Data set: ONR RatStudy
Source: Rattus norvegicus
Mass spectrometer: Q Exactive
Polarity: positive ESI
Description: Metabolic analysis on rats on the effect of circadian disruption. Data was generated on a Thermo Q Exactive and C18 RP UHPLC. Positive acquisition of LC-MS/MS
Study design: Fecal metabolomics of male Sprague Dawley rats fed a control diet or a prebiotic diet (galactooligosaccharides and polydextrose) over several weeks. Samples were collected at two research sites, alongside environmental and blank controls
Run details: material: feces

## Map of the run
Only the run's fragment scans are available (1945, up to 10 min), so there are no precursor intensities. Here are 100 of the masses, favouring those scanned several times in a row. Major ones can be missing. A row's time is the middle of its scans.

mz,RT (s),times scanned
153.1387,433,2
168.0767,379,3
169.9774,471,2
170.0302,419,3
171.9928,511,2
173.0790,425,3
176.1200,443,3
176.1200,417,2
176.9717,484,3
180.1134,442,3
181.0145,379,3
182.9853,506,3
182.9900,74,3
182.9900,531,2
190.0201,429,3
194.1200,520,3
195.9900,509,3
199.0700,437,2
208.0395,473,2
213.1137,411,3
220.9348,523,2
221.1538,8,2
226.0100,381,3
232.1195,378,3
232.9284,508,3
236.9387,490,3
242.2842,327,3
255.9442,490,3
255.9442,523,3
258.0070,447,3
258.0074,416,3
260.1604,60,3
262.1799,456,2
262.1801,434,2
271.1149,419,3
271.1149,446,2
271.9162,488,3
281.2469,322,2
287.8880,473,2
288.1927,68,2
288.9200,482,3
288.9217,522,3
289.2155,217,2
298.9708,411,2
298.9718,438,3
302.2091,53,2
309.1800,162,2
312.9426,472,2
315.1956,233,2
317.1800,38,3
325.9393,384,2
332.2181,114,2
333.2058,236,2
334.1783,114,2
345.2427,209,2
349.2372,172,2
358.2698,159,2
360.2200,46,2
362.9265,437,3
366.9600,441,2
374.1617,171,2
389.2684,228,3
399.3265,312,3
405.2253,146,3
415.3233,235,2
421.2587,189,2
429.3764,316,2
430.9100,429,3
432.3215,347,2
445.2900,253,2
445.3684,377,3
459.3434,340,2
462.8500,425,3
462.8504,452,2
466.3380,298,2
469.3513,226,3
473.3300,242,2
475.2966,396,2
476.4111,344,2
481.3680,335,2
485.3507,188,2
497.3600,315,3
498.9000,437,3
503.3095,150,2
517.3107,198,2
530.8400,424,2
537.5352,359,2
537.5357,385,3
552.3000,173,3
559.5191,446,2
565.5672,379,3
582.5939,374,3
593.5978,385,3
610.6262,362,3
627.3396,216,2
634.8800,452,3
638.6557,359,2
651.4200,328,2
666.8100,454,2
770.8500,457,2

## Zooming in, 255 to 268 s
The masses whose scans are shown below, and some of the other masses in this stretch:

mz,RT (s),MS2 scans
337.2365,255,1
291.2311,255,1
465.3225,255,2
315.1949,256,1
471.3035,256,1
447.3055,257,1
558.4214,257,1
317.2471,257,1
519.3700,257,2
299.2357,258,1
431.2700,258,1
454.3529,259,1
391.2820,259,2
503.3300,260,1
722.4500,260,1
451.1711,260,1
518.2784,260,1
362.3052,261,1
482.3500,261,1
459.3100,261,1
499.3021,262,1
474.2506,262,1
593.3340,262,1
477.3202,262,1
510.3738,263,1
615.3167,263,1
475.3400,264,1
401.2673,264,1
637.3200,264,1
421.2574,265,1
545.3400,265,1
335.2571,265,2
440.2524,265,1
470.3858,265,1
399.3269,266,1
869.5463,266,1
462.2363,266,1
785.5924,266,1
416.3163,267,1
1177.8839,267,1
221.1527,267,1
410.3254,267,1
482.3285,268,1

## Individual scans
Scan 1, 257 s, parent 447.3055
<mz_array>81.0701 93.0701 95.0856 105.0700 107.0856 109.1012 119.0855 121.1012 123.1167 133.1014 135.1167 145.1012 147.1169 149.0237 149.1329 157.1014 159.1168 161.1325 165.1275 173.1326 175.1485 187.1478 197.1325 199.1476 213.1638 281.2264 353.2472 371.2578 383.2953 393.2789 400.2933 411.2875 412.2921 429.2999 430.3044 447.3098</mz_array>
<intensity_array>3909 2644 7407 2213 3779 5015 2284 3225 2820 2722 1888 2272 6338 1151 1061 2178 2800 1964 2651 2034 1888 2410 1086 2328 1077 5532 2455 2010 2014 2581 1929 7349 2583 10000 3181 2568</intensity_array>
Low-mass fragments fit 173.1326 C13H17+, 161.1325 C12H17+, 159.1168 C12H15+, 157.1014 C12H13+, 149.1329 C11H17+, 147.1169 C11H15+, 145.1012 C11H13+, 135.1167 C10H15+, 133.1014 C10H13+, 123.1167 C9H15+, 121.1012 C9H13+, 119.0855 C9H11+, 109.1012 C8H13+, 107.0856 C8H11+, 105.0700 C8H9+, 95.0856 C7H11+, 93.0701 C7H9+, 81.0701 C6H9+. Formula: undetermined. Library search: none.

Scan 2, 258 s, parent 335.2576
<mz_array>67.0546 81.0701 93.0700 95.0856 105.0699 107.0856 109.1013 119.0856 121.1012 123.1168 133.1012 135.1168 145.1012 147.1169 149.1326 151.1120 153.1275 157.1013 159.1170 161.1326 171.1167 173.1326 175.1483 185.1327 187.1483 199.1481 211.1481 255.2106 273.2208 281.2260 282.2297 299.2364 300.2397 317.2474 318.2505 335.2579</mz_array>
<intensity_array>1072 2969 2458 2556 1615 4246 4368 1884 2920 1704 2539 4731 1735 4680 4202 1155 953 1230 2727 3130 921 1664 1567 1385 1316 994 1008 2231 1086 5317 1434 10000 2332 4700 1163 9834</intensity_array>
Formula C21H34O3, ion [M+H]+. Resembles 11-Keto-pregnanediol (CC(O)C1CCC2C3CCC4CC(O)CCC4(C)C3C(=O)CC12C) but not peak for peak; possibly an isomer.
Annotated peaks:
335.2579: precursor
317.2474: C21H33O2+ (loss of H2O)
299.2364: C21H31O+ (loss of 2 H2O)
281.2260: C21H29+ (loss of 3 H2O)
255.2106: C19H27+
187.1483: C14H19+
175.1483: C13H19+
173.1326: C13H17+
171.1167: C13H15+
161.1326: C12H17+
159.1170: C12H15+
157.1013: C12H13+
149.1326: C11H17+
147.1169: C11H15+
145.1012: C11H13+
135.1168: C10H15+
133.1012: C10H13+
123.1168: C9H15+
121.1012: C9H13+
119.0856: C9H11+
109.1013: C8H13+
107.0856: C8H11+
105.0699: C8H9+
95.0856: C7H11+

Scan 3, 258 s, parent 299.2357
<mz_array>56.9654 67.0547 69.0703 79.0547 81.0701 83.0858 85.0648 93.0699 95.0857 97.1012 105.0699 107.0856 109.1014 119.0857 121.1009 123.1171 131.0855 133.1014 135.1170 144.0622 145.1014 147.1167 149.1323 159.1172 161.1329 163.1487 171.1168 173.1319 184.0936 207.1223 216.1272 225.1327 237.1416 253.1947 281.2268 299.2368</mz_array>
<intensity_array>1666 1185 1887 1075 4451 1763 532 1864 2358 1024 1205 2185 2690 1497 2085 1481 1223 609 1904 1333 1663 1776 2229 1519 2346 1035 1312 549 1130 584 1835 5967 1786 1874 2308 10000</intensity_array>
Best ion formula, uncertain: C21H31O+.
Annotated peaks:
299.2368: precursor
281.2268: C21H29+ (loss of H2O)
253.1947: C19H25+ (loss of C2H6O)
173.1319: C13H17+
171.1168: C13H15+
163.1487: C12H19+
161.1329: C12H17+
159.1172: C12H15+
149.1323: C11H17+
147.1167: C11H15+
145.1014: C11H13+
135.1170: C10H15+
133.1014: C10H13+
131.0855: C10H11+
123.1171: C9H15+
121.1009: C9H13+
119.0857: C9H11+
109.1014: C8H13+
107.0856: C8H11+
105.0699: C8H9+
97.1012: C7H13+
95.0857: C7H11+
93.0699: C7H9+
85.0648: C5H9O+
83.0858: C6H11+
81.0701: C6H9+
79.0547: C6H7+
69.0703: C5H9+
67.0547: C5H7+

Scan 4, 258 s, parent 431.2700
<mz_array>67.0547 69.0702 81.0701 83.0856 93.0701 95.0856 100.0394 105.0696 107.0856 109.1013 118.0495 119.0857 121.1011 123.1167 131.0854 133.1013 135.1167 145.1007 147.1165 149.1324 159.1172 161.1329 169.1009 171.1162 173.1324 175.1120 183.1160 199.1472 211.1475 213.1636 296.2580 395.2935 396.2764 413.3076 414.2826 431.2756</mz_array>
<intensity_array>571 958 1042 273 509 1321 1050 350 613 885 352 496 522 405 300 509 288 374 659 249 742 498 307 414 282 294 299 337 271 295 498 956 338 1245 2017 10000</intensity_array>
Precursor loses HCl to 395.2935. Low-mass fragments fit 173.1324 C13H17+, 169.1009 C13H13+, 161.1329 C12H17+, 159.1172 C12H15+, 149.1324 C11H17+, 147.1165 C11H15+, 145.1007 C11H13+, 135.1167 C10H15+, 133.1013 C10H13+, 131.0854 C10H11+, 123.1167 C9H15+, 121.1011 C9H13+, 119.0857 C9H11+, 118.0495 C4H8NO3+, 109.1013 C8H13+, 107.0856 C8H11+, 105.0696 C8H9+, 100.0394 C4H6NO2+, 95.0856 C7H11+, 93.0701 C7H9+, 83.0856 C6H11+, 81.0701 C6H9+, 69.0702 C5H9+, 67.0547 C5H7+. Formula: undetermined. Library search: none.

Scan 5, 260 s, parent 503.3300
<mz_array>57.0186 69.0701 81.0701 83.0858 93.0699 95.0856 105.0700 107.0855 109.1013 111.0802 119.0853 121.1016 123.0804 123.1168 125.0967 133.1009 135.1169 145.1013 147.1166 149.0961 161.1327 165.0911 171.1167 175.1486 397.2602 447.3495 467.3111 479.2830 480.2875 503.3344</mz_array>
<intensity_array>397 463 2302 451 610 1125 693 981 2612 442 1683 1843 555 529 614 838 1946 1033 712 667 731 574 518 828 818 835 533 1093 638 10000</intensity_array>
Precursor loses 2 H2O to 467.3111. Low-mass fragments fit 171.1167 C13H15+, 161.1327 C12H17+, 147.1166 C11H15+, 145.1013 C11H13+, 135.1169 C10H15+, 133.1009 C10H13+, 125.0967 C8H13O+, 123.1168 C9H15+, 121.1016 C9H13+, 119.0853 C9H11+, 109.1013 C8H13+, 107.0855 C8H11+, 105.0700 C8H9+, 95.0856 C7H11+, 93.0699 C7H9+, 83.0858 C6H11+, 81.0701 C6H9+, 69.0701 C5H9+. Tentative formulas, best first: C29H47N2O3S+, score 0.08. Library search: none.

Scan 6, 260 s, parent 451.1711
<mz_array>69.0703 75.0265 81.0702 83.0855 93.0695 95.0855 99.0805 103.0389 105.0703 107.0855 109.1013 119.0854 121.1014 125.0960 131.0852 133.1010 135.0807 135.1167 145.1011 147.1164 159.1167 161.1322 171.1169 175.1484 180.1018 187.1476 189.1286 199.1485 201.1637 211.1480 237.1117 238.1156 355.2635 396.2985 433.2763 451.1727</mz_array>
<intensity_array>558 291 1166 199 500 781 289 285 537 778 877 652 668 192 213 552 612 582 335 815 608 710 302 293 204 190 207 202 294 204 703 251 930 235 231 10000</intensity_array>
Low-mass fragments fit 171.1169 C13H15+, 161.1322 C12H17+, 159.1167 C12H15+, 147.1164 C11H15+, 145.1011 C11H13+, 135.1167 C10H15+, 133.1010 C10H13+, 131.0852 C10H11+, 121.1014 C9H13+, 119.0854 C9H11+, 109.1013 C8H13+, 107.0855 C8H11+, 105.0703 C8H9+, 103.0389 C4H7O3+, 95.0855 C7H11+, 93.0695 C7H9+, 83.0855 C6H11+, 81.0702 C6H9+, 69.0703 C5H9+. Formula: undetermined. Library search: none.

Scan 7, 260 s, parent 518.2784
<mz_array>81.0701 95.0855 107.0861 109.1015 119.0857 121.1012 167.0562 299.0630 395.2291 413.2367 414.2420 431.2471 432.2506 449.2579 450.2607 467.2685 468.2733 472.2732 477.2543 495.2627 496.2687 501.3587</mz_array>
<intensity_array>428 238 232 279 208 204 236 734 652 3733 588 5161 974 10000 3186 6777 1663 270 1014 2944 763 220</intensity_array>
Tentative formulas, best first: C25H44NO8S+, score 0.28. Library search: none.

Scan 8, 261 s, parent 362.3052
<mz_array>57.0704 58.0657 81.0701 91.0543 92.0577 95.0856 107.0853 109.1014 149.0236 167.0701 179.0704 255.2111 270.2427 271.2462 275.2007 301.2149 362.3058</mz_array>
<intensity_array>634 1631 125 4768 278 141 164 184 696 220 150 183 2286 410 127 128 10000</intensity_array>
[M]+ of C23H40NO2; probably C[N+](C)(CCCCCCCCCCCCCC(=O)O)Cc1ccccc1 or a near isomer.
Annotated peaks:
362.3058: precursor
270.2427: C16H32NO2+ (loss of C7H8)
91.0543: C7H7+
58.0657: C3H8N+
57.0704: C4H9+

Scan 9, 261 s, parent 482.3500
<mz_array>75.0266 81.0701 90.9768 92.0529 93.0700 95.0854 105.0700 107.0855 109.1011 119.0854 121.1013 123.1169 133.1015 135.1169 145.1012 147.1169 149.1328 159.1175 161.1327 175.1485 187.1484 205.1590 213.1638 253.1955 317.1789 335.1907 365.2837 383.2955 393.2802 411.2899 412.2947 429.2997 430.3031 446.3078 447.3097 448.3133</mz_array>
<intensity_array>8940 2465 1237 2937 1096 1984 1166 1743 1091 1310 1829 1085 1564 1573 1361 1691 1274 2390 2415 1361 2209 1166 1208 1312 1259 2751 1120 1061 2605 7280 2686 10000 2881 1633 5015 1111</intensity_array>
Best ion formula, uncertain: C27H48NO6+. This scan alone may not settle the call.
Candidates for C27H44O6 [M+NH4]+, with the chance of each:
15% CC(CC=CC(CO)C(=O)O)C1CCC2C3C(O)CC4CC(O)CCC4(C)C3CC(O)C12C
85% something else
Annotated peaks:
447.3097: C27H43O5+ (loss of H2O + NH3)
429.2997: C27H41O4+ (loss of 2 H2O + NH3)
411.2899: C27H39O3+
393.2802: C27H37O2+
383.2955: C26H39O2+
365.2837: C26H37O+
253.1955: C19H25+
213.1638: C16H21+
205.1590: C14H21O+
187.1484: C14H19+
175.1485: C13H19+
161.1327: C12H17+
159.1175: C12H15+
149.1328: C11H17+
147.1169: C11H15+
145.1012: C11H13+
135.1169: C10H15+
133.1015: C10H13+
123.1169: C9H15+
121.1013: C9H13+
119.0854: C9H11+
109.1011: C8H13+
107.0855: C8H11+
105.0700: C8H9+
95.0854: C7H11+
93.0700: C7H9+
81.0701: C6H9+

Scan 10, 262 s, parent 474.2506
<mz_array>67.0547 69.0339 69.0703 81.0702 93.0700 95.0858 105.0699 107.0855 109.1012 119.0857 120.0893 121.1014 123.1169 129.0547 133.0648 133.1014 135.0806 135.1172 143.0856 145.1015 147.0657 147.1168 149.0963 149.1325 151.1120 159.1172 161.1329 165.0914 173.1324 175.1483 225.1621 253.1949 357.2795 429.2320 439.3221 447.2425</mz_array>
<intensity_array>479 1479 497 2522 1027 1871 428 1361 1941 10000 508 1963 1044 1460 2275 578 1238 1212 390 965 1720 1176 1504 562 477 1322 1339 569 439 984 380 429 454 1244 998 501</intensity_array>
Low-mass fragments fit 161.1329 C12H17+, 159.1172 C12H15+, 149.1325 C11H17+, 147.1168 C11H15+, 145.1015 C11H13+, 135.1172 C10H15+, 133.1014 C10H13+, 123.1169 C9H15+, 121.1014 C9H13+, 119.0857 C9H11+, 109.1012 C8H13+, 107.0855 C8H11+, 95.0858 C7H11+, 93.0700 C7H9+, 81.0702 C6H9+. Tentative formulas, best first: C26H36NO7+, score 0.17; C23H40NO7S+, score 0.12. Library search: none.

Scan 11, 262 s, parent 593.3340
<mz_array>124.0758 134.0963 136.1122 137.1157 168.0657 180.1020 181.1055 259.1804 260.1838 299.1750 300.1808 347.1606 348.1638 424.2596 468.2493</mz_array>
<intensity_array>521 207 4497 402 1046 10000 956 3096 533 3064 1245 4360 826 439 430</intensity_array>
Tentatively Urobilinogen, CCC1=C(C)C(Cc2[nH]c(Cc3[nH]c(CC4NC(=O)C(C)=C4CC)c(C)c3CCC(=O)O)c(CCC(=O)O)c2C)NC1=O (C33H44N4O6, [M+H]+).
Candidates for C33H44N4O6 [M+H]+, with the chance of each:
61% Urobilinogen, CCC1=C(C)C(Cc2[nH]c(Cc3[nH]c(CC4NC(=O)C(C)=C4CC)c(C)c3CCC(=O)O)c(CCC(=O)O)c2C)NC1=O
8% CCC1=C(C)C(Cc2[nH]c(Cc3[nH]c(CC4NC(=O)C(CC)=C4C)c(C)c3CCC(=O)O)c(CCC(=O)O)c2C)NC1=O
31% something else
Annotated peaks:
468.2493: C26H34N3O5+
424.2596: C25H34N3O3+
347.1606: C18H23N2O5+
299.1750: C18H23N2O2+
259.1804: C16H23N2O+
180.1020: C10H14NO2+
168.0657: C8H10NO3+
136.1122: C9H14N+
124.0758: C7H10NO+

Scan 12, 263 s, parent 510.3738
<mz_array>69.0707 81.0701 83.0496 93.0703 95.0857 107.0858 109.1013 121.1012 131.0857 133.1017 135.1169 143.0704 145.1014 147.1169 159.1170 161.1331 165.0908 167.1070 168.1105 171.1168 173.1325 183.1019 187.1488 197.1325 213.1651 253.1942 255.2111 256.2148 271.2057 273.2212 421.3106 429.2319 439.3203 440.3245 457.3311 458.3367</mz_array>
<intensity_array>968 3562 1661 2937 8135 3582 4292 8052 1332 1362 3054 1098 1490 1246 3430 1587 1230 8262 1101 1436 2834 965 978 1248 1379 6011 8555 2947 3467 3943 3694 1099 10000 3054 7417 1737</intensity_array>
Low-mass fragments fit 173.1325 C13H17+, 171.1168 C13H15+, 161.1331 C12H17+, 159.1170 C12H15+, 147.1169 C11H15+, 145.1014 C11H13+, 135.1169 C10H15+, 133.1017 C10H13+, 131.0857 C10H11+, 121.1012 C9H13+, 109.1013 C8H13+, 107.0858 C8H11+, 95.0857 C7H11+, 93.0703 C7H9+, 81.0701 C6H9+, 69.0707 C5H9+. Formula: undetermined. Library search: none.

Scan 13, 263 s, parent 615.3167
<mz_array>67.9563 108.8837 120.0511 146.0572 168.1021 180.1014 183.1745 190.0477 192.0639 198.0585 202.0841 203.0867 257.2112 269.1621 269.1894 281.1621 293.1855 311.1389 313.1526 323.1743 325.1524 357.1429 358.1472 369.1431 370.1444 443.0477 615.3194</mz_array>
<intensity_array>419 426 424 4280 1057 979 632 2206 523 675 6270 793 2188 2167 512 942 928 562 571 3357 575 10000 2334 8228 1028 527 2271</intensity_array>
Appears at about the same time as scan 11, and the two masses fit one molecule, C33H44N4O6, as [M+H]+ there and [M+Na]+ here. The ion is then C33H44N4NaO6+.
Candidates for C33H44N4O6 [M+Na]+, with the chance of each:
23% C=CC1=C(C)C(Cc2[nH]c(CC3=C(CCC(=O)O)C(C)C(=CC4NC(=O)C(C)C4CC)N3)c(CCC(=O)O)c2C)NC1=O
77% something else
Annotated peaks:
615.3194: precursor
257.2112: C15H29O3+
202.0841: C10H13NNaO2+
192.0639: C8H11NNaO3+
190.0477: C8H9NNaO3+
183.1745: C12H23O+
180.1014: C10H14NO2+
168.1021: C9H14NO2+

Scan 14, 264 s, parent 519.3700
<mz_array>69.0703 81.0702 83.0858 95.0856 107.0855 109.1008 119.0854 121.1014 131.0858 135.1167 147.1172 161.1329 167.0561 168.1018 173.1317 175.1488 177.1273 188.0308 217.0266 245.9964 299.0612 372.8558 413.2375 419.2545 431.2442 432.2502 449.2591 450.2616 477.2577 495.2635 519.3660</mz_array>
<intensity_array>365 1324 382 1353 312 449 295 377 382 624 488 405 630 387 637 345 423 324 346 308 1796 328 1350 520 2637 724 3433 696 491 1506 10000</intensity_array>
C29H52NaO6+; most likely C29H52O6 as [M+Na]+. No structure assigned.

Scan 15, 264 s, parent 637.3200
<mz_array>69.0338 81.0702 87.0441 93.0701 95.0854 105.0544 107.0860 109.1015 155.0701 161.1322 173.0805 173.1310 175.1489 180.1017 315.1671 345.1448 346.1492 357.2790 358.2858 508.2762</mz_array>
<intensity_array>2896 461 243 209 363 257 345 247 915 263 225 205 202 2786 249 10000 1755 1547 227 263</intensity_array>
Best ion formula, uncertain: C34H45N4O8+.
Annotated peaks:
357.2790: C24H37O2+
345.1448: C18H21N2O5+
180.1017: C10H14NO2+
155.0701: C8H11O3+
81.0702: C6H9+
69.0338: C4H5O+

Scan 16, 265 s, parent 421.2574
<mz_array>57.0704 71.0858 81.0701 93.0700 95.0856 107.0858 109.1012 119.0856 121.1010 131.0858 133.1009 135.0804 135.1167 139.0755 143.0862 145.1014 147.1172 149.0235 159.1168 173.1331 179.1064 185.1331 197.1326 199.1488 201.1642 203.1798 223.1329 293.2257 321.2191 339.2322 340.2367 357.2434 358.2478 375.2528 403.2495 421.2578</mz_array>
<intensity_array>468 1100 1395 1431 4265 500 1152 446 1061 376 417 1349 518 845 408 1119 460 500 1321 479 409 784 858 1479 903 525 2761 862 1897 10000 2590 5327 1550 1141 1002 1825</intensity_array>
C24H37O6+; most likely C24H36O6 as [M+H]+. No structure assigned. Class: Steroids and steroid derivatives.
Annotated peaks:
421.2578: precursor
403.2495: C24H35O5+ (loss of H2O)
375.2528: C23H35O4+ (loss of CH2O2)
357.2434: C23H33O3+ (loss of CH2O2 + H2O)
339.2322: C23H31O2+
293.2257: C22H29+
223.1329: C13H19O3+
203.1798: C15H23+
201.1642: C15H21+
199.1488: C15H19+
197.1326: C15H17+
185.1331: C14H17+
179.1064: C11H15O2+
173.1331: C13H17+
159.1168: C12H15+
149.0235: C8H5O3+
147.1172: C11H15+
145.1014: C11H13+
143.0862: C11H11+
139.0755: C8H11O2+
135.1167: C10H15+
135.0804: C9H11O+
133.1009: C10H13+
121.1010: C9H13+
119.0856: C9H11+
109.1012: C8H13+
107.0858: C8H11+
95.0856: C7H11+
93.0700: C7H9+
81.0701: C6H9+
71.0858: C5H11+
57.0704: C4H9+

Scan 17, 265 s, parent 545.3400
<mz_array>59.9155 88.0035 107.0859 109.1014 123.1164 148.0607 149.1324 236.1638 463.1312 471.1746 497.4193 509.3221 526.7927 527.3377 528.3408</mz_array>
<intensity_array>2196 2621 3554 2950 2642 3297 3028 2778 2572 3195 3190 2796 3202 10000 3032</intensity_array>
Low-mass fragments fit 149.1324 C11H17+, 123.1164 C9H15+, 109.1014 C8H13+, 107.0859 C8H11+. Formula: undetermined. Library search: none.

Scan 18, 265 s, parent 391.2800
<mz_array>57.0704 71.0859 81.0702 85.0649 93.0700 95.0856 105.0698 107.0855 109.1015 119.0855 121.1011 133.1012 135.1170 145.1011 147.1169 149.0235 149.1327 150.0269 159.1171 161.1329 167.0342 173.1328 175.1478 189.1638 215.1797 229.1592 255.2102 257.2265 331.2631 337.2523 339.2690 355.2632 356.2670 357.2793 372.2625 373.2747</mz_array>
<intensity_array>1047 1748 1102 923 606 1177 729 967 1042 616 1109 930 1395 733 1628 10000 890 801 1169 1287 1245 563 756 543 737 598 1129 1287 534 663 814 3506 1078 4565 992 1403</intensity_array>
Low-mass fragments fit 173.1328 C13H17+, 161.1329 C12H17+, 159.1171 C12H15+, 149.1327 C11H17+, 147.1169 C11H15+, 145.1011 C11H13+, 135.1170 C10H15+, 133.1012 C10H13+, 121.1011 C9H13+, 119.0855 C9H11+, 109.1015 C8H13+, 107.0855 C8H11+, 105.0698 C8H9+, 95.0856 C7H11+, 93.0700 C7H9+, 81.0702 C6H9+, 71.0859 C5H11+, 57.0704 C4H9+. Formula: undetermined. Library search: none.

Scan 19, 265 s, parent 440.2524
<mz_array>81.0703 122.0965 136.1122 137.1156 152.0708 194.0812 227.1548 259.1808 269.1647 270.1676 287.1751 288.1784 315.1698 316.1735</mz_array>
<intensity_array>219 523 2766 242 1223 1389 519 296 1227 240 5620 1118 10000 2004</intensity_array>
Low-mass fragments fit 136.1122 C9H14N+, 122.0965 C8H12N+. Formula: undetermined. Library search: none.

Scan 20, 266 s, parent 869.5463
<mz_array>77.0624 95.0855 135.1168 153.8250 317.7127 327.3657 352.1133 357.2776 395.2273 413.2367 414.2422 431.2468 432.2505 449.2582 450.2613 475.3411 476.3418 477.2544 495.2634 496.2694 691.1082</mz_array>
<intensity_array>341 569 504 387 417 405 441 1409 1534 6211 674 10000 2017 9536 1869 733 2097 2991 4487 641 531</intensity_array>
Low-mass fragments fit 135.1168 C10H15+, 95.0855 C7H11+. Formula: undetermined. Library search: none.

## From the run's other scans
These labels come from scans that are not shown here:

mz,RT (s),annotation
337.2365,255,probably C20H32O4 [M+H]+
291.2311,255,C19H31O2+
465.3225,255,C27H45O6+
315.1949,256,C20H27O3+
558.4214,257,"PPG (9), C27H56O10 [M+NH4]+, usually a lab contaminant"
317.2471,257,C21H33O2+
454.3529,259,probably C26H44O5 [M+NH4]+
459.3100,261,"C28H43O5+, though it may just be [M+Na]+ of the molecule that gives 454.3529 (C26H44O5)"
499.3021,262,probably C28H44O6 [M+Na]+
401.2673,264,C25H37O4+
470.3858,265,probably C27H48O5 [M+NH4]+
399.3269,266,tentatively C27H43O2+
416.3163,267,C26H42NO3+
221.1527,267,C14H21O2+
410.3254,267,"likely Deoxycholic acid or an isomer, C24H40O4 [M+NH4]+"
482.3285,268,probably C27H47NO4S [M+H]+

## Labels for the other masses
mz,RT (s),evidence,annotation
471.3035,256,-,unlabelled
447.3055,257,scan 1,unlabelled
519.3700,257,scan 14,probably C29H52O6 [M+Na]+
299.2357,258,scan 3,tentatively C21H31O+
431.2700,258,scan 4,unlabelled
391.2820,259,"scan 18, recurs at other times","unlabelled (perhaps background, or a peak's tail)"
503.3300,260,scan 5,unlabelled
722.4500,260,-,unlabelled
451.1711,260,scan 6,unlabelled
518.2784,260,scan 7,unlabelled
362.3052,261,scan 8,"likely C[N+](C)(CCCCCCCCCCCCCC(=O)O)Cc1ccccc1 or an isomer, C23H40NO2 [M]+"
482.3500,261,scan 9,tentatively C27H48NO6+
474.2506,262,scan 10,unlabelled
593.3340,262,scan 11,"tentatively Urobilinogen, C33H44N4O6 [M+H]+"
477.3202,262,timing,probably [M+H]+ of the molecule that gives 499.3021 (C28H44O6)
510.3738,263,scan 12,unlabelled
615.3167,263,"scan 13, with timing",probably [M+Na]+ of the molecule that gives 593.3340 (tentatively Urobilinogen)
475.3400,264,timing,probably [M+Na]+ of the molecule that gives 470.3858 (C27H48O5)
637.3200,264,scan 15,tentatively C34H45N4O8+
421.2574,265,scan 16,probably C24H36O6 [M+H]+
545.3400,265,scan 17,unlabelled
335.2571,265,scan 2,"tentatively 11-Keto-pregnanediol or an isomer, C21H34O3 [M+H]+"
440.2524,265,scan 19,unlabelled
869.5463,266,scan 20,unlabelled
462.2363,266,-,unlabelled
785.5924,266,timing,probably [2M+H]+ of the molecule that gives 410.3254 (likely Deoxycholic acid or an isomer)
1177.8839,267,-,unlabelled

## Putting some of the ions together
- At 262 s, 2 masses probably come from one molecule, C28H44O6: 499.3021 [M+Na]+ and 477.3202 [M+H]+.
- At 262 s, 2 masses probably come from one molecule, tentatively Urobilinogen (C33H44N4O6): 593.3340 [M+H]+ and 615.3167 [M+Na]+.
- At 265 s, 2 masses probably come from one molecule, C27H48O5: 470.3858 [M+NH4]+ and 475.3400 [M+Na]+.
- At 267 s, 2 masses probably come from one molecule, likely Deoxycholic acid or an isomer (C24H40O4): 410.3254 [M+NH4]+ and 785.5924 [2M+H]+.